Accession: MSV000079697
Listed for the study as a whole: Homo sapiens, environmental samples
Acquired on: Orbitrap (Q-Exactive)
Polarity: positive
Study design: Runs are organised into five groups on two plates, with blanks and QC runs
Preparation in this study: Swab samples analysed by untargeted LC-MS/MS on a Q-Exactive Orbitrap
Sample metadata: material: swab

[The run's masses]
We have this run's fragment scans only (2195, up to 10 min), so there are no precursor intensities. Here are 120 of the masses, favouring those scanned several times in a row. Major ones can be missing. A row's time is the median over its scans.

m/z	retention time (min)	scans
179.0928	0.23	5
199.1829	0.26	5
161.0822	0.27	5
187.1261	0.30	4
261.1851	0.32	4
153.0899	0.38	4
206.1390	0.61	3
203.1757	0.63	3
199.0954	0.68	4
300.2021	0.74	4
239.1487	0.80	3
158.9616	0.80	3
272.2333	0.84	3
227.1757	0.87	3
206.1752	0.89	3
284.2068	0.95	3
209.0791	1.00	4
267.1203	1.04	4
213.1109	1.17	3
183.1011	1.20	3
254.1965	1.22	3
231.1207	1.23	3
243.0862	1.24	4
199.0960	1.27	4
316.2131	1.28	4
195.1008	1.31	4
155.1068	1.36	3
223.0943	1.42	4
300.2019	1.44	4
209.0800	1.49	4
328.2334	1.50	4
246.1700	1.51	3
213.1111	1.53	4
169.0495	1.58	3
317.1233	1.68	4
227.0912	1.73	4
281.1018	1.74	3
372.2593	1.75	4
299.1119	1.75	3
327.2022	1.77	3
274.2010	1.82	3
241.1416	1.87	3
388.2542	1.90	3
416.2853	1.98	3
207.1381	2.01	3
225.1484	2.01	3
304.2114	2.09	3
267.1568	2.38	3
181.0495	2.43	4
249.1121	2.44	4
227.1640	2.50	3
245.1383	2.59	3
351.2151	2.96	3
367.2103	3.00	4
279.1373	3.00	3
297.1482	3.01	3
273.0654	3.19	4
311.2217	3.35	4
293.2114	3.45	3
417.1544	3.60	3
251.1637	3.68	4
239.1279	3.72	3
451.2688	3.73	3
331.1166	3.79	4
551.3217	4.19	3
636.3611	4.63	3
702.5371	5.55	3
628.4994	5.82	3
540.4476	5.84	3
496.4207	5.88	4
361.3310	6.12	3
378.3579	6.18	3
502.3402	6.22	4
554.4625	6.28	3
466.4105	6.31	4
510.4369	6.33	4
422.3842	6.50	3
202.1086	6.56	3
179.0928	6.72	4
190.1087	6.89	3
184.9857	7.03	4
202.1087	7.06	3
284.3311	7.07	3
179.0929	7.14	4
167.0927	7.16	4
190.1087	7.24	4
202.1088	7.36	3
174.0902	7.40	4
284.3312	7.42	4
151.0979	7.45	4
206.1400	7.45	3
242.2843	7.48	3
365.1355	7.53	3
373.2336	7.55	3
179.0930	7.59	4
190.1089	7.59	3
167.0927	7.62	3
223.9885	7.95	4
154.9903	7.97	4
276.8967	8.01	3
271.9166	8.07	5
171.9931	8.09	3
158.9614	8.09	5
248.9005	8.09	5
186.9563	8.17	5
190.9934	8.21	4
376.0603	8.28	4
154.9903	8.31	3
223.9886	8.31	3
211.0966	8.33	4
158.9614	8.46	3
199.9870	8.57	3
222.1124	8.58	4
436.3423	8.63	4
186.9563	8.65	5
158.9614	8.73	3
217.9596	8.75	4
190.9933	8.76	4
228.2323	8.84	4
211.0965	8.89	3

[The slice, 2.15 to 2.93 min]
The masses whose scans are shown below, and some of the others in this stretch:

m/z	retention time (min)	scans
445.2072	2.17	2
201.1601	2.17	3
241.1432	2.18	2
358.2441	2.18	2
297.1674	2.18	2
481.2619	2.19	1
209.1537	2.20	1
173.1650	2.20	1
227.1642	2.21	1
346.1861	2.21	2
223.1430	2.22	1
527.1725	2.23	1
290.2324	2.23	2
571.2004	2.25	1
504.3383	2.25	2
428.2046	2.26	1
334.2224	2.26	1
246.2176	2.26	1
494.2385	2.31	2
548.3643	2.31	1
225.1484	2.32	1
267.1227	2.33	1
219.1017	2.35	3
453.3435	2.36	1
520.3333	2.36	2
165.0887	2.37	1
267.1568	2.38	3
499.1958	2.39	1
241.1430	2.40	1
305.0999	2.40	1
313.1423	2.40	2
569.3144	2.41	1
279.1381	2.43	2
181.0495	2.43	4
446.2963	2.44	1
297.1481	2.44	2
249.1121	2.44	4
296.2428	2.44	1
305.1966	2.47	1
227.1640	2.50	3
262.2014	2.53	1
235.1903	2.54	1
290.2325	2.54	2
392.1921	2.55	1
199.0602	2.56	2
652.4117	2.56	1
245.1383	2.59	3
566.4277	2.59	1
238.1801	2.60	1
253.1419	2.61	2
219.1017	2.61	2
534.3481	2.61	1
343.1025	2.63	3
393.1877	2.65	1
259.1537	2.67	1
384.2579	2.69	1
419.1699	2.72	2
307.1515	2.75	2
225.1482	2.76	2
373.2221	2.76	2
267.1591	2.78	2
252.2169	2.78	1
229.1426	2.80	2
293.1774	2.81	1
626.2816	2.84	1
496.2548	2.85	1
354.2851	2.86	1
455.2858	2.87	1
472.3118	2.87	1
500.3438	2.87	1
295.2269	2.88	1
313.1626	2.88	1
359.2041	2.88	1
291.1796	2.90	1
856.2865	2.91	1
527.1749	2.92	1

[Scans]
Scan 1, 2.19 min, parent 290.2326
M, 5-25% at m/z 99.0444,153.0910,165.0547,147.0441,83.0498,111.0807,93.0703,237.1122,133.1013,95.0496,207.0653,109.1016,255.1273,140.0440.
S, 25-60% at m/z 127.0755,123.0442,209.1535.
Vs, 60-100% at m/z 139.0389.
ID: Ion formula probably C15H32NO4+. This scan alone may not settle the call.
Annotated peaks: 83.0498 C5H7O+; 93.0703 C7H9+; 95.0496 C6H7O+; 99.0444 C5H7O2+; 109.1016 C8H13+; 111.0807 C7H11O+; 123.0442 C7H7O2+; 127.0755 C7H11O2+; 133.1013 C10H13+; 153.0910 C9H13O2+; 209.1535 C13H21O2+

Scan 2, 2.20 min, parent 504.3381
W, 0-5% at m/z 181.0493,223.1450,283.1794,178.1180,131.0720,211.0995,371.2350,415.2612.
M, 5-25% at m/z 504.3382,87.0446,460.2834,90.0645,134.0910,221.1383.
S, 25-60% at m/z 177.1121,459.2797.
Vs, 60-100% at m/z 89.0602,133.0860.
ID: Tentatively CCOCCOCCOCCOCCOCCOCCOCCOCCOCCOCCO (C22H46O11, [M+NH4]+). Class: Organooxygen compounds.
Possible structures for C22H46O11 [M+NH4]+ (probability): CCOCCOCCOCCOCCOCCOCCOCCOCCOCCOCCO, p=0.63; OCCOCCOCCOCCOCCCCOCCOCCOCCOCCOCCO, p=0.03; not listed, p=0.34
Annotated peaks: 87.0446 C4H7O2+; 89.0602 C4H9O2+; 133.0860 C6H13O3+; 177.1121 C8H17O4+; 181.0493 C9H9O4+; 221.1383 C10H21O5+; 459.2797 C20H43O11+ (C2H7N lost); 504.3382 precursor

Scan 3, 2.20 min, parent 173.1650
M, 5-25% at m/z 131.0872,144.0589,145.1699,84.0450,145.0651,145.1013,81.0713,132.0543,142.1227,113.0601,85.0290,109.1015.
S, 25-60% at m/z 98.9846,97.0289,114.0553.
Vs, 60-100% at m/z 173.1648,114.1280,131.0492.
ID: Composition C9H21N2O+; not identified further. May be an in-source fragment.

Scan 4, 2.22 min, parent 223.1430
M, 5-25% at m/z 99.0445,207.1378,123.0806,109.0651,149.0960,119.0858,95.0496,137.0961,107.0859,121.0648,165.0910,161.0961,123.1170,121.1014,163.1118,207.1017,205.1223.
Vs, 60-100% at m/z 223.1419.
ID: Fragments with one fitting formula: 163.1118 C11H15O+, 137.0961 C9H13O+, 123.1170 C9H15+, 123.0806 C8H11O+, 121.1014 C9H13+, 121.0648 C8H9O+, 119.0858 C9H11+, 109.0651 C7H9O+, 107.0859 C8H11+, 99.0445 C5H7O2+, 95.0496 C6H7O+. No confident formula. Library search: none.

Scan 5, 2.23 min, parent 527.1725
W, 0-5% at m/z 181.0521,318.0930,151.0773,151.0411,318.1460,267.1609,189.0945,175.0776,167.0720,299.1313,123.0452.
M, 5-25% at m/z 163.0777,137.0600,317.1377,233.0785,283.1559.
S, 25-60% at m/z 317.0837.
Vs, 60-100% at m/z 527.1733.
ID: C22H32NaO13+; most likely C22H32O13 as [M+Na]+. No structure assigned. This scan alone may not settle the call.
Annotated peaks: 137.0600 C8H9O2+; 233.0785 C11H14NaO4+; 317.0837 C11H18NaO9+; 318.1460 C18H22O5+•; 527.1733 precursor

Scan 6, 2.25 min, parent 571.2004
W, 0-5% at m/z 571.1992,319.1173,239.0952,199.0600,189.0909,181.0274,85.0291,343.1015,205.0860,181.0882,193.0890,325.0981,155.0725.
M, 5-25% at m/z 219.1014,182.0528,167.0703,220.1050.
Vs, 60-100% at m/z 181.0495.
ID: C26H35O14+; most likely C26H34O14 as [M+H]+. No structure assigned.
Annotated peaks: 167.0703 C9H11O3+; 181.0495 C9H9O4+; 219.1014 C13H15O3+; 571.1992 precursor

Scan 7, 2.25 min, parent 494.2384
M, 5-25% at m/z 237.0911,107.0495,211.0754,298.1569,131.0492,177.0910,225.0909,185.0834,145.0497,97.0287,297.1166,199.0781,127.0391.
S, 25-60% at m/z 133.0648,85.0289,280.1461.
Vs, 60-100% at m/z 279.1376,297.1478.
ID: C25H36NO9+; most likely C25H32O9 as [M+NH4]+. No structure assigned.
Annotated peaks: 85.0289 C4H5O2+; 97.0287 C5H5O2+; 107.0495 C7H7O+; 127.0391 C6H7O3+; 131.0492 C9H7O+; 133.0648 C9H9O+; 145.0497 C6H9O4+; 177.0910 C11H13O2+; 185.0834 C12H11NO+•; 211.0754 C14H11O2+; 225.0909 C15H13O2+; 237.0911 C16H13O2+; 280.1461 C19H20O2+•; 297.1478 C19H21O3+ (C6H15NO6 lost); 298.1569 C19H22O3+•

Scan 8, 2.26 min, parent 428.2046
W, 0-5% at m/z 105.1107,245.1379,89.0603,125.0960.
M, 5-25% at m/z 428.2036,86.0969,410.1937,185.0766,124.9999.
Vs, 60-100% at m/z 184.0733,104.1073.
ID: Probably LPC 9:1;O2, C17H34NO9P, as [M+H]+.
Annotated peaks: 86.0969 C5H12N+; 104.1073 C5H14NO+; 124.9999 C2H6O4P+; 184.0733 C5H15NO4P+; 410.1937 C17H33NO8P+ (H2O lost); 428.2036 precursor

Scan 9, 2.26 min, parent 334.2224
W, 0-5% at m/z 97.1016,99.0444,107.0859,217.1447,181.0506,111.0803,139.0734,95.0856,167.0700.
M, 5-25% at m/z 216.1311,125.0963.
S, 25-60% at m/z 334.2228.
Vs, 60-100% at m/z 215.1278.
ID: Composition C16H32NO6+; not identified further. This scan alone may not settle the call.
Annotated peaks: 97.1016 C7H13+; 125.0963 C8H13O+; 215.1278 C11H19O4+ (C5H13NO2 lost); 334.2228 precursor

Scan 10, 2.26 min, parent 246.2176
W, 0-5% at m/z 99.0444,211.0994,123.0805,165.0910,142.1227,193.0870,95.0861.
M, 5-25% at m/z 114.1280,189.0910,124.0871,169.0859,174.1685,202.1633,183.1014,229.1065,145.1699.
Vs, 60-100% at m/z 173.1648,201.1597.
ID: Composition C12H28N3O2+; not identified further. This ion alone may not settle the call.
Annotated peaks: 99.0444 C5H7O2+; 114.1280 C7H16N+ (C5H12N2O2 lost); 124.0871 C6H10N3+; 145.1699 C8H21N2+ (C4H7NO2 lost); 173.1648 C9H21N2O+ (C3H7NO lost); 201.1597 C10H21N2O2+ (C2H7N lost)

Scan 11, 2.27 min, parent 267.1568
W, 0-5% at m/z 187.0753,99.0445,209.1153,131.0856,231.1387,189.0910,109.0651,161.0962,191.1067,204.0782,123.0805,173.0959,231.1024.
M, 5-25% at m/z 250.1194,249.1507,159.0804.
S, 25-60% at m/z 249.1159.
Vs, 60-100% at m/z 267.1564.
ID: Ion formula probably C13H24NaO4+. This spectrum alone may not be enough to confirm it.

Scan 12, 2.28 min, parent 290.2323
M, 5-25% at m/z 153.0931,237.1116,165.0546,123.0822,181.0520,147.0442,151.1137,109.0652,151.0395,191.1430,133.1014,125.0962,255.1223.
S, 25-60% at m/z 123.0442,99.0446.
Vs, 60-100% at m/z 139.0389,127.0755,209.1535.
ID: Ion formula probably C15H32NO4+. This scan alone may not settle the call.

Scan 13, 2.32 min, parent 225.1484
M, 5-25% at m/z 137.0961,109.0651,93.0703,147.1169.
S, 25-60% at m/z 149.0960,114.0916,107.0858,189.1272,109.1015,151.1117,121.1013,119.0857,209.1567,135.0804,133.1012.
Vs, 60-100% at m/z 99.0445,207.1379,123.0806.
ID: C13H21O3+; most likely C13H20O3 as [M+H]+. No structure assigned.
Annotated peaks: 93.0703 C7H9+ (C6H12O3 lost); 99.0445 C5H7O2+ (C8H14O lost); 107.0858 C8H11+ (C5H10O3 lost); 109.0651 C7H9O+ (C6H12O2 lost); 109.1015 C8H13+ (C5H8O3 lost); 119.0857 C9H11+ (C4H10O3 lost); 121.1013 C9H13+ (C4H8O3 lost); 123.0806 C8H11O+ (C5H10O2 lost); 133.1012 C10H13+ (C3H8O3 lost); 135.0804 C9H11O+ (C4H10O2 lost); 137.0961 C9H13O+ (C4H8O2 lost); 147.1169 C11H15+ (C2H6O3 lost); 149.0960 C10H13O+ (C3H8O2 lost); 151.1117 C10H15O+ (C3H6O2 lost); 189.1272 C13H17O+ (2 H2O lost); 207.1379 C13H19O2+ (H2O lost)

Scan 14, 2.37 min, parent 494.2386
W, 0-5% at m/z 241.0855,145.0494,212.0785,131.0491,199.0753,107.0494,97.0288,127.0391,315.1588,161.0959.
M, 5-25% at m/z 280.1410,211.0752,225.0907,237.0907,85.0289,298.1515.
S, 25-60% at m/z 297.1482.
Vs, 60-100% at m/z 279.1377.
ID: C25H36NO9+; most likely C25H32O9 as [M+NH4]+. No structure assigned.

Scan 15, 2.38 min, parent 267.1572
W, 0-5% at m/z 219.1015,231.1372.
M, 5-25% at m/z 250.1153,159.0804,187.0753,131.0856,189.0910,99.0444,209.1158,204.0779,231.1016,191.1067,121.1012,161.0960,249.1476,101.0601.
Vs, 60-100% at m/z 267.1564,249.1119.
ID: Ion formula probably C13H24NaO4+. This scan alone may not settle the call.

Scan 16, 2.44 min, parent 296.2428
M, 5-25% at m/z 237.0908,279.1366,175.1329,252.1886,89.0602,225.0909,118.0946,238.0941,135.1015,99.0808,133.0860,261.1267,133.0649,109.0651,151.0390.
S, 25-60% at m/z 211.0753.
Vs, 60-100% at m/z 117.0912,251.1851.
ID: C14H34NO5+; most likely C14H30O5 as [M+NH4]+. No structure assigned. Class: Organooxygen compounds.
Possible structures for C14H30O5 [M+NH4]+ (probability): CCOCC(C)OCC(C)OCC(C)OCC(C)O, p=0.12; CCOCCCOCCCOCCCOCCCO (in silico), p=0.03; not listed, p=0.85
Annotated peaks: 89.0602 C4H9O2+; 99.0808 C6H11O+; 109.0651 C7H9O+; 117.0912 C6H13O2+; 133.0860 C6H13O3+; 135.1015 C6H15O3+ (C8H19NO2 lost); 251.1851 C12H27O5+ (C2H7N lost)

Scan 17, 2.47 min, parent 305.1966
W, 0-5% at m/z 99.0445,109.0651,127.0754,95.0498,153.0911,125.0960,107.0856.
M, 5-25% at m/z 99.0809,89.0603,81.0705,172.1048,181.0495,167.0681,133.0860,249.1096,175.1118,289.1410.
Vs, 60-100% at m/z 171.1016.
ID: Fragments with one fitting formula: 133.0860 C6H13O3+, 99.0809 C6H11O+, 89.0603 C4H9O2+, 81.0705 C6H9+. Ranked ion formulas (unconfirmed): C15H29O6+, score 0.34. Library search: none.

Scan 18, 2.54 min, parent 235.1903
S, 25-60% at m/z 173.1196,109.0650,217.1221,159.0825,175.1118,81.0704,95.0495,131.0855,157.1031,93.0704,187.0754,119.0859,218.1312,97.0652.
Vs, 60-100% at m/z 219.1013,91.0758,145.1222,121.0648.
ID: Fragments with one fitting formula: 91.0758 C4H11O2+. No confident formula. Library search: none.

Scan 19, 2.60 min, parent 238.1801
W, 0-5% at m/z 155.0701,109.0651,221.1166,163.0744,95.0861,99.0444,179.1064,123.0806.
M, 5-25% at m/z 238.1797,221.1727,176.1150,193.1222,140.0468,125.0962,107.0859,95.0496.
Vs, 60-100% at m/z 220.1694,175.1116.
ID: C14H24NO2+; most likely C14H23NO2 as [M+H]+. No structure assigned.
Annotated peaks: 95.0496 C6H7O+ (C8H17NO lost); 107.0859 C8H11+ (C6H13NO2 lost); 109.0651 C7H9O+ (C7H15NO lost); 125.0962 C8H13O+ (C6H11NO lost); 175.1116 C12H15O+; 193.1222 C12H17O2+ (C2H7N lost); 220.1694 C14H22NO+ (H2O lost); 238.1797 precursor

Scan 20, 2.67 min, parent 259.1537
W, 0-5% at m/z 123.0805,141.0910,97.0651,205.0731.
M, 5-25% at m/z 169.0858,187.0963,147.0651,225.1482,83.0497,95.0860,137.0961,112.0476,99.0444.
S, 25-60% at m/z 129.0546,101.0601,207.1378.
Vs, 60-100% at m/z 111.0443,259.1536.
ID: Ion formula probably C13H23O5+.
Annotated peaks: 83.0497 C5H7O+ (C8H16O4 lost); 95.0860 C7H11+ (C6H12O5 lost); 97.0651 C6H9O+ (C7H14O4 lost); 99.0444 C5H7O2+ (C8H16O3 lost); 101.0601 C5H9O2+ (C8H14O3 lost); 111.0443 C6H7O2+ (C7H16O3 lost); 123.0805 C8H11O+ (C5H12O4 lost); 129.0546 C6H9O3+ (C7H14O2 lost); 137.0961 C9H13O+ (C4H10O4 lost); 141.0910 C8H13O2+ (C5H10O3 lost); 147.0651 C6H11O4+ (C7H12O lost); 169.0858 C9H13O3+ (C4H10O2 lost); 187.0963 C9H15O4+ (C4H8O lost); 259.1536 precursor

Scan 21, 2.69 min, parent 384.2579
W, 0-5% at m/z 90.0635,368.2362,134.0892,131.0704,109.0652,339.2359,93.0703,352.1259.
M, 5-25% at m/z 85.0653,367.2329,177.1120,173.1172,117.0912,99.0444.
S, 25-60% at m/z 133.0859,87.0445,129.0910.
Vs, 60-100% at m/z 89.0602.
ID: C17H38NO8+; most likely C17H34O8 as [M+NH4]+. No structure assigned.
Possible structures for C17H34O8 [M+NH4]+ (probability): C=CCOCCOCCOCCOCCOCCOCCOCCO, p=0.25; 1,4,7,10,13,16,19,22-octaoxacyclopentacosane, C1COCCOCCOCCOCCOCCOCCOCCOC1, p=0.05; not listed, p=0.70
Annotated peaks: 85.0653 C5H9O+; 87.0445 C4H7O2+; 89.0602 C4H9O2+; 99.0444 C5H7O2+; 117.0912 C6H13O2+; 129.0910 C7H13O2+; 133.0859 C6H13O3+; 173.1172 C9H17O3+; 177.1120 C8H17O4+; 367.2329 C17H35O8+ (NH3 lost)

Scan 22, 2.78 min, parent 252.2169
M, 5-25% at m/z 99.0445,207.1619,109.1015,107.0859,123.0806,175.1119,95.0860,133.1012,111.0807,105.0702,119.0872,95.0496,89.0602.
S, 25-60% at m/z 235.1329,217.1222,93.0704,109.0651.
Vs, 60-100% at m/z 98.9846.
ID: No confident formula. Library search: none.

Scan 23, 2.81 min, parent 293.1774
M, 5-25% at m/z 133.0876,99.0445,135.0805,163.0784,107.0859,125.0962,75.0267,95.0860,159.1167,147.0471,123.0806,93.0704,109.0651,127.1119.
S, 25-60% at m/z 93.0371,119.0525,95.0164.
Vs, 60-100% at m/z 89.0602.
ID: Ranked ion formulas (unconfirmed): C14H29O4S+, score 0.51. The first would be C14H28O4S as [M+H]+. Assuming C14H29O4S+: assigned product ions: 163.0784 C7H15O2S+, 159.1167 C12H15+, 147.0471 C6H11O2S+, 135.0805 C9H11O+, 127.1119 C8H15O+, 125.0962 C8H13O+, 123.0806 C8H11O+, 119.0525 C5H11OS+, 109.0651 C7H9O+, 107.0859 C8H11+, 99.0445 C5H7O2+, 95.0860 C7H11+, 95.0164 C2H7O2S+, 93.0704 C7H9+, 93.0371 C3H9OS+, 75.0267 C3H7S+. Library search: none.

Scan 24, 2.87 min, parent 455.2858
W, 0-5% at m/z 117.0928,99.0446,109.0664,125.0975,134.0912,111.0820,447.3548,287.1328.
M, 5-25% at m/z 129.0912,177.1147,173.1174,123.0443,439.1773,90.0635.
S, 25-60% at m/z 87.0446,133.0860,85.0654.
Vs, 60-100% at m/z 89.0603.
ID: Ion formula probably C21H43O10+.
Annotated peaks: 85.0654 C5H9O+; 87.0446 C4H7O2+; 89.0603 C4H9O2+; 99.0446 C5H7O2+; 123.0443 C7H7O2+; 129.0912 C7H13O2+; 133.0860 C6H13O3+; 173.1174 C9H17O3+

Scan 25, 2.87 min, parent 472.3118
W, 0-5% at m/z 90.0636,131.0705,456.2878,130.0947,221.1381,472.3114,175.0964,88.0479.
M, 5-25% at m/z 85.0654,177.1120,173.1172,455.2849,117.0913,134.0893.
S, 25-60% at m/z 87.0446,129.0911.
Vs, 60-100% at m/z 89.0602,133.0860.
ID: C21H46NO10+; most likely C21H42O10 as [M+NH4]+. No structure assigned. Class: Organooxygen compounds.
Possible structures for C21H42O10 [M+NH4]+ (probability): C=CCOCCOCCOCCOCCOCCOCCOCCOCCOCCO, p=0.46; not listed, p=0.54
Annotated peaks: 85.0654 C5H9O+; 87.0446 C4H7O2+; 89.0602 C4H9O2+; 117.0913 C6H13O2+; 129.0911 C7H13O2+; 133.0860 C6H13O3+; 173.1172 C9H17O3+; 177.1120 C8H17O4+; 455.2849 C21H43O10+ (NH3 lost); 472.3114 precursor

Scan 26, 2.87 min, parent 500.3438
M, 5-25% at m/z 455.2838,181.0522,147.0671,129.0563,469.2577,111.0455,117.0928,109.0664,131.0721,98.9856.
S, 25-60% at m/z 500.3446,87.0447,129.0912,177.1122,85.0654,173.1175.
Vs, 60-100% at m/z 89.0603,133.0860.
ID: Ion formula probably C23H50NO10+. This ion alone may not settle the call.
Annotated peaks: 85.0654 C5H9O+; 87.0447 C4H7O2+; 89.0603 C4H9O2+; 129.0912 C7H13O2+; 133.0860 C6H13O3+; 147.0671 C9H9NO+•; 173.1175 C9H17O3+; 177.1122 C8H17O4+; 455.2838 C21H43O10+ (C2H7N lost); 500.3446 precursor

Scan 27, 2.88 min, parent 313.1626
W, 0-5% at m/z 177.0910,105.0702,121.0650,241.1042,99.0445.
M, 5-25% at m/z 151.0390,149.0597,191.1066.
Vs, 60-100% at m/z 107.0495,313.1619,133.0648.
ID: C14H26NaO6+; most likely C14H26O6 as [M+Na]+. No structure assigned. Class: Fatty Acyls. This ion alone may not settle the call.
Annotated peaks: 107.0495 C7H7O+; 133.0648 C9H9O+; 149.0597 C9H9O2+; 151.0390 C8H7O3+; 191.1066 C12H15O2+; 313.1619 precursor

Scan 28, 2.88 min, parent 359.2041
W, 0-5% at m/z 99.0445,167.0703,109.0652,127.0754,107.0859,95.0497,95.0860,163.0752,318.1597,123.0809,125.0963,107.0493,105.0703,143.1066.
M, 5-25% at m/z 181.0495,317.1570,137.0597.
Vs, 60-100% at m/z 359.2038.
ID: Neutral losses: C3H6 to 317.1570. Fragments with one fitting formula: 127.0754 C7H11O2+, 125.0963 C8H13O+, 123.0809 C8H11O+, 109.0652 C7H9O+, 107.0859 C8H11+, 107.0493 C7H7O+, 105.0703 C8H9+, 99.0445 C5H7O2+, 95.0860 C7H11+, 95.0497 C6H7O+. Ranked ion formulas (unconfirmed): C16H32NaO7+, score 0.13. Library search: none.

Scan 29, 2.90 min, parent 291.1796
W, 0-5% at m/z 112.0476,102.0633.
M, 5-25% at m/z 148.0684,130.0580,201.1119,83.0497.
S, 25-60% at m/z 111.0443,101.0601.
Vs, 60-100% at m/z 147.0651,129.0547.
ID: Elutes with scan 27, and together they fit one molecule, C14H26O6, as [M+Na]+ there and [M+H]+ here. That would make the ion C14H27O6+.
Annotated peaks: 83.0497 C5H7O+; 101.0601 C5H9O2+ (C9H18O4 lost); 111.0443 C6H7O2+; 129.0547 C6H9O3+ (C8H18O3 lost); 147.0651 C6H11O4+ (C8H16O2 lost); 201.1119 C10H17O4+ (C4H10O2 lost)

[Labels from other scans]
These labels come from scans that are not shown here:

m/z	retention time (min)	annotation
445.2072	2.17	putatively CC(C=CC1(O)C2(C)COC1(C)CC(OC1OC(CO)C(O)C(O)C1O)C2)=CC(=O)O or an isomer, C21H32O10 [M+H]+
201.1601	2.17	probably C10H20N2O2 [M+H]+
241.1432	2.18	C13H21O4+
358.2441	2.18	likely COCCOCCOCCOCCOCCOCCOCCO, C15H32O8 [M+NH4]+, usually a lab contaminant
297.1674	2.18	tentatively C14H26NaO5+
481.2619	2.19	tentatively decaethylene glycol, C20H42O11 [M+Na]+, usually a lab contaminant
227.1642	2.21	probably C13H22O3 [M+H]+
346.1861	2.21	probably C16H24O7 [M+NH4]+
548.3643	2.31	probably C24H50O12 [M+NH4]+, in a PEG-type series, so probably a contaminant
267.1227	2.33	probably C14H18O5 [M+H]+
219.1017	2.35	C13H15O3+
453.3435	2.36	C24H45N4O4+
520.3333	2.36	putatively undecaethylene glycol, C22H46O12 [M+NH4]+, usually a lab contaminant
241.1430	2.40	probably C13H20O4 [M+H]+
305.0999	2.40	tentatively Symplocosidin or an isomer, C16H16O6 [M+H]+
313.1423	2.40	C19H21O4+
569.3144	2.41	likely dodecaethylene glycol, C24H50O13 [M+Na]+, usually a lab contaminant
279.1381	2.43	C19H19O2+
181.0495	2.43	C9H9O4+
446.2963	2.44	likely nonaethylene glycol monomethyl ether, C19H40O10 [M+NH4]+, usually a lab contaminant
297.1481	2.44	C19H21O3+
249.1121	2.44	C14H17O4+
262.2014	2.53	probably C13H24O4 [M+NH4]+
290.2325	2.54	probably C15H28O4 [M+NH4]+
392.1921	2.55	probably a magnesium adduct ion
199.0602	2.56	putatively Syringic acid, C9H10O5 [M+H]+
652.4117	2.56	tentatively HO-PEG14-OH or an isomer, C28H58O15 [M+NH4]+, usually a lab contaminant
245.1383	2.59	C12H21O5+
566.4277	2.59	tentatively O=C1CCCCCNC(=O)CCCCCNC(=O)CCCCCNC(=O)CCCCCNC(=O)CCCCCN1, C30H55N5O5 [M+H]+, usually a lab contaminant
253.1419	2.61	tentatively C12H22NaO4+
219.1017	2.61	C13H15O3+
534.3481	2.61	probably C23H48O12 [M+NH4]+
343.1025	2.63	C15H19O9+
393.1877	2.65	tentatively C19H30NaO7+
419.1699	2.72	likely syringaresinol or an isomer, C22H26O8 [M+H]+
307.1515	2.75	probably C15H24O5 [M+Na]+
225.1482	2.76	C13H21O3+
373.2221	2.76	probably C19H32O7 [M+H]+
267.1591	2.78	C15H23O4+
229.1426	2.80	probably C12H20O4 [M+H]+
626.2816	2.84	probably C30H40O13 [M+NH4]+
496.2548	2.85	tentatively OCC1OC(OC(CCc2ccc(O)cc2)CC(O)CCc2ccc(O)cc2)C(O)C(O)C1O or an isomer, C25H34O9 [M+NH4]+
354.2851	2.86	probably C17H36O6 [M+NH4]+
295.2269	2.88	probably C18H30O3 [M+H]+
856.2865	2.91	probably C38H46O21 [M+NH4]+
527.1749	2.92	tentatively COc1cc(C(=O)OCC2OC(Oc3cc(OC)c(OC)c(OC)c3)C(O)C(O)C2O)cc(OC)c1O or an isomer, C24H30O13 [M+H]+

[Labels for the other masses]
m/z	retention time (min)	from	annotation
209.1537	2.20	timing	probably [M+H-H2O]+ of the molecule that gives 227.1642 (C13H22O3)
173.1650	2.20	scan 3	probably C9H21N2O+
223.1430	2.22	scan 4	unknown
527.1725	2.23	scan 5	probably C22H32O13 [M+Na]+
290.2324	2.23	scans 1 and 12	tentatively C15H32NO4+
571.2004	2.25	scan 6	probably C26H34O14 [M+H]+
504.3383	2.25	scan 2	tentatively CCOCCOCCOCCOCCOCCOCCOCCOCCOCCOCCO, C22H46O11 [M+NH4]+, usually a lab contaminant
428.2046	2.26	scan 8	likely LPC 9:1;O2, C17H34NO9P [M+H]+
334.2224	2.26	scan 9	probably C16H32NO6+
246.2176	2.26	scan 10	probably C12H28N3O2+
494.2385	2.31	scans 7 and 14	probably C25H32O9 [M+NH4]+
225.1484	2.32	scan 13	probably C13H20O3 [M+H]+
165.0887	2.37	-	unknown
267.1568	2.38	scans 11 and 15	tentatively C13H24NaO4+
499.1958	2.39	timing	probably [M+Na]+ of the molecule that gives 494.2385 (C25H32O9)
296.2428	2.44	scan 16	probably C14H30O5 [M+NH4]+
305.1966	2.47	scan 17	unknown
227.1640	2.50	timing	probably [M+H-H2O]+ of the molecule that gives 262.2014 (C13H24O4)
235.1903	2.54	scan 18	unknown
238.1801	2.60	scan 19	probably C14H23NO2 [M+H]+
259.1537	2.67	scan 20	tentatively C13H23O5+
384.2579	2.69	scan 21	probably C17H34O8 [M+NH4]+, in a PEG-type series, so probably a contaminant
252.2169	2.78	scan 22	unknown
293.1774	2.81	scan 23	unknown
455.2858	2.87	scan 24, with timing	probably [M+H]+ of the molecule that gives 472.3118 (C21H42O10), in a PEG-type series, so probably a contaminant
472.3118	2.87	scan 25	probably C21H42O10 [M+NH4]+, in a PEG-type series, so probably a contaminant
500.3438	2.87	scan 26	tentatively C23H50NO10+
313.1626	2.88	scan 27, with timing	probably [M+Na]+ of the molecule that gives 291.1796 (C14H26O6)
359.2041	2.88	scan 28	unknown
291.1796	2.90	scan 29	probably C14H26O6 [M+H]+

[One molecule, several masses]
- At 2.21 min, 2 masses probably come from one molecule, C13H22O3: 227.1642 [M+H]+ and 209.1537 [M+H-H2O]+.
- At 2.31 min, 2 masses probably come from one molecule, C25H32O9: 494.2385 [M+NH4]+ and 499.1958 [M+Na]+.
- At 2.53 min, 2 masses probably come from one molecule, C13H24O4: 262.2014 [M+NH4]+ and 227.1640 [M+H-H2O]+.
- At 2.87 min, 2 masses probably come from one molecule, C21H42O10, in a PEG-type series, so probably a contaminant: 472.3118 [M+NH4]+ and 455.2858 [M+H]+.
- At 2.90 min, 2 masses probably come from one molecule, C14H26O6: 291.1796 [M+H]+ and 313.1626 [M+Na]+.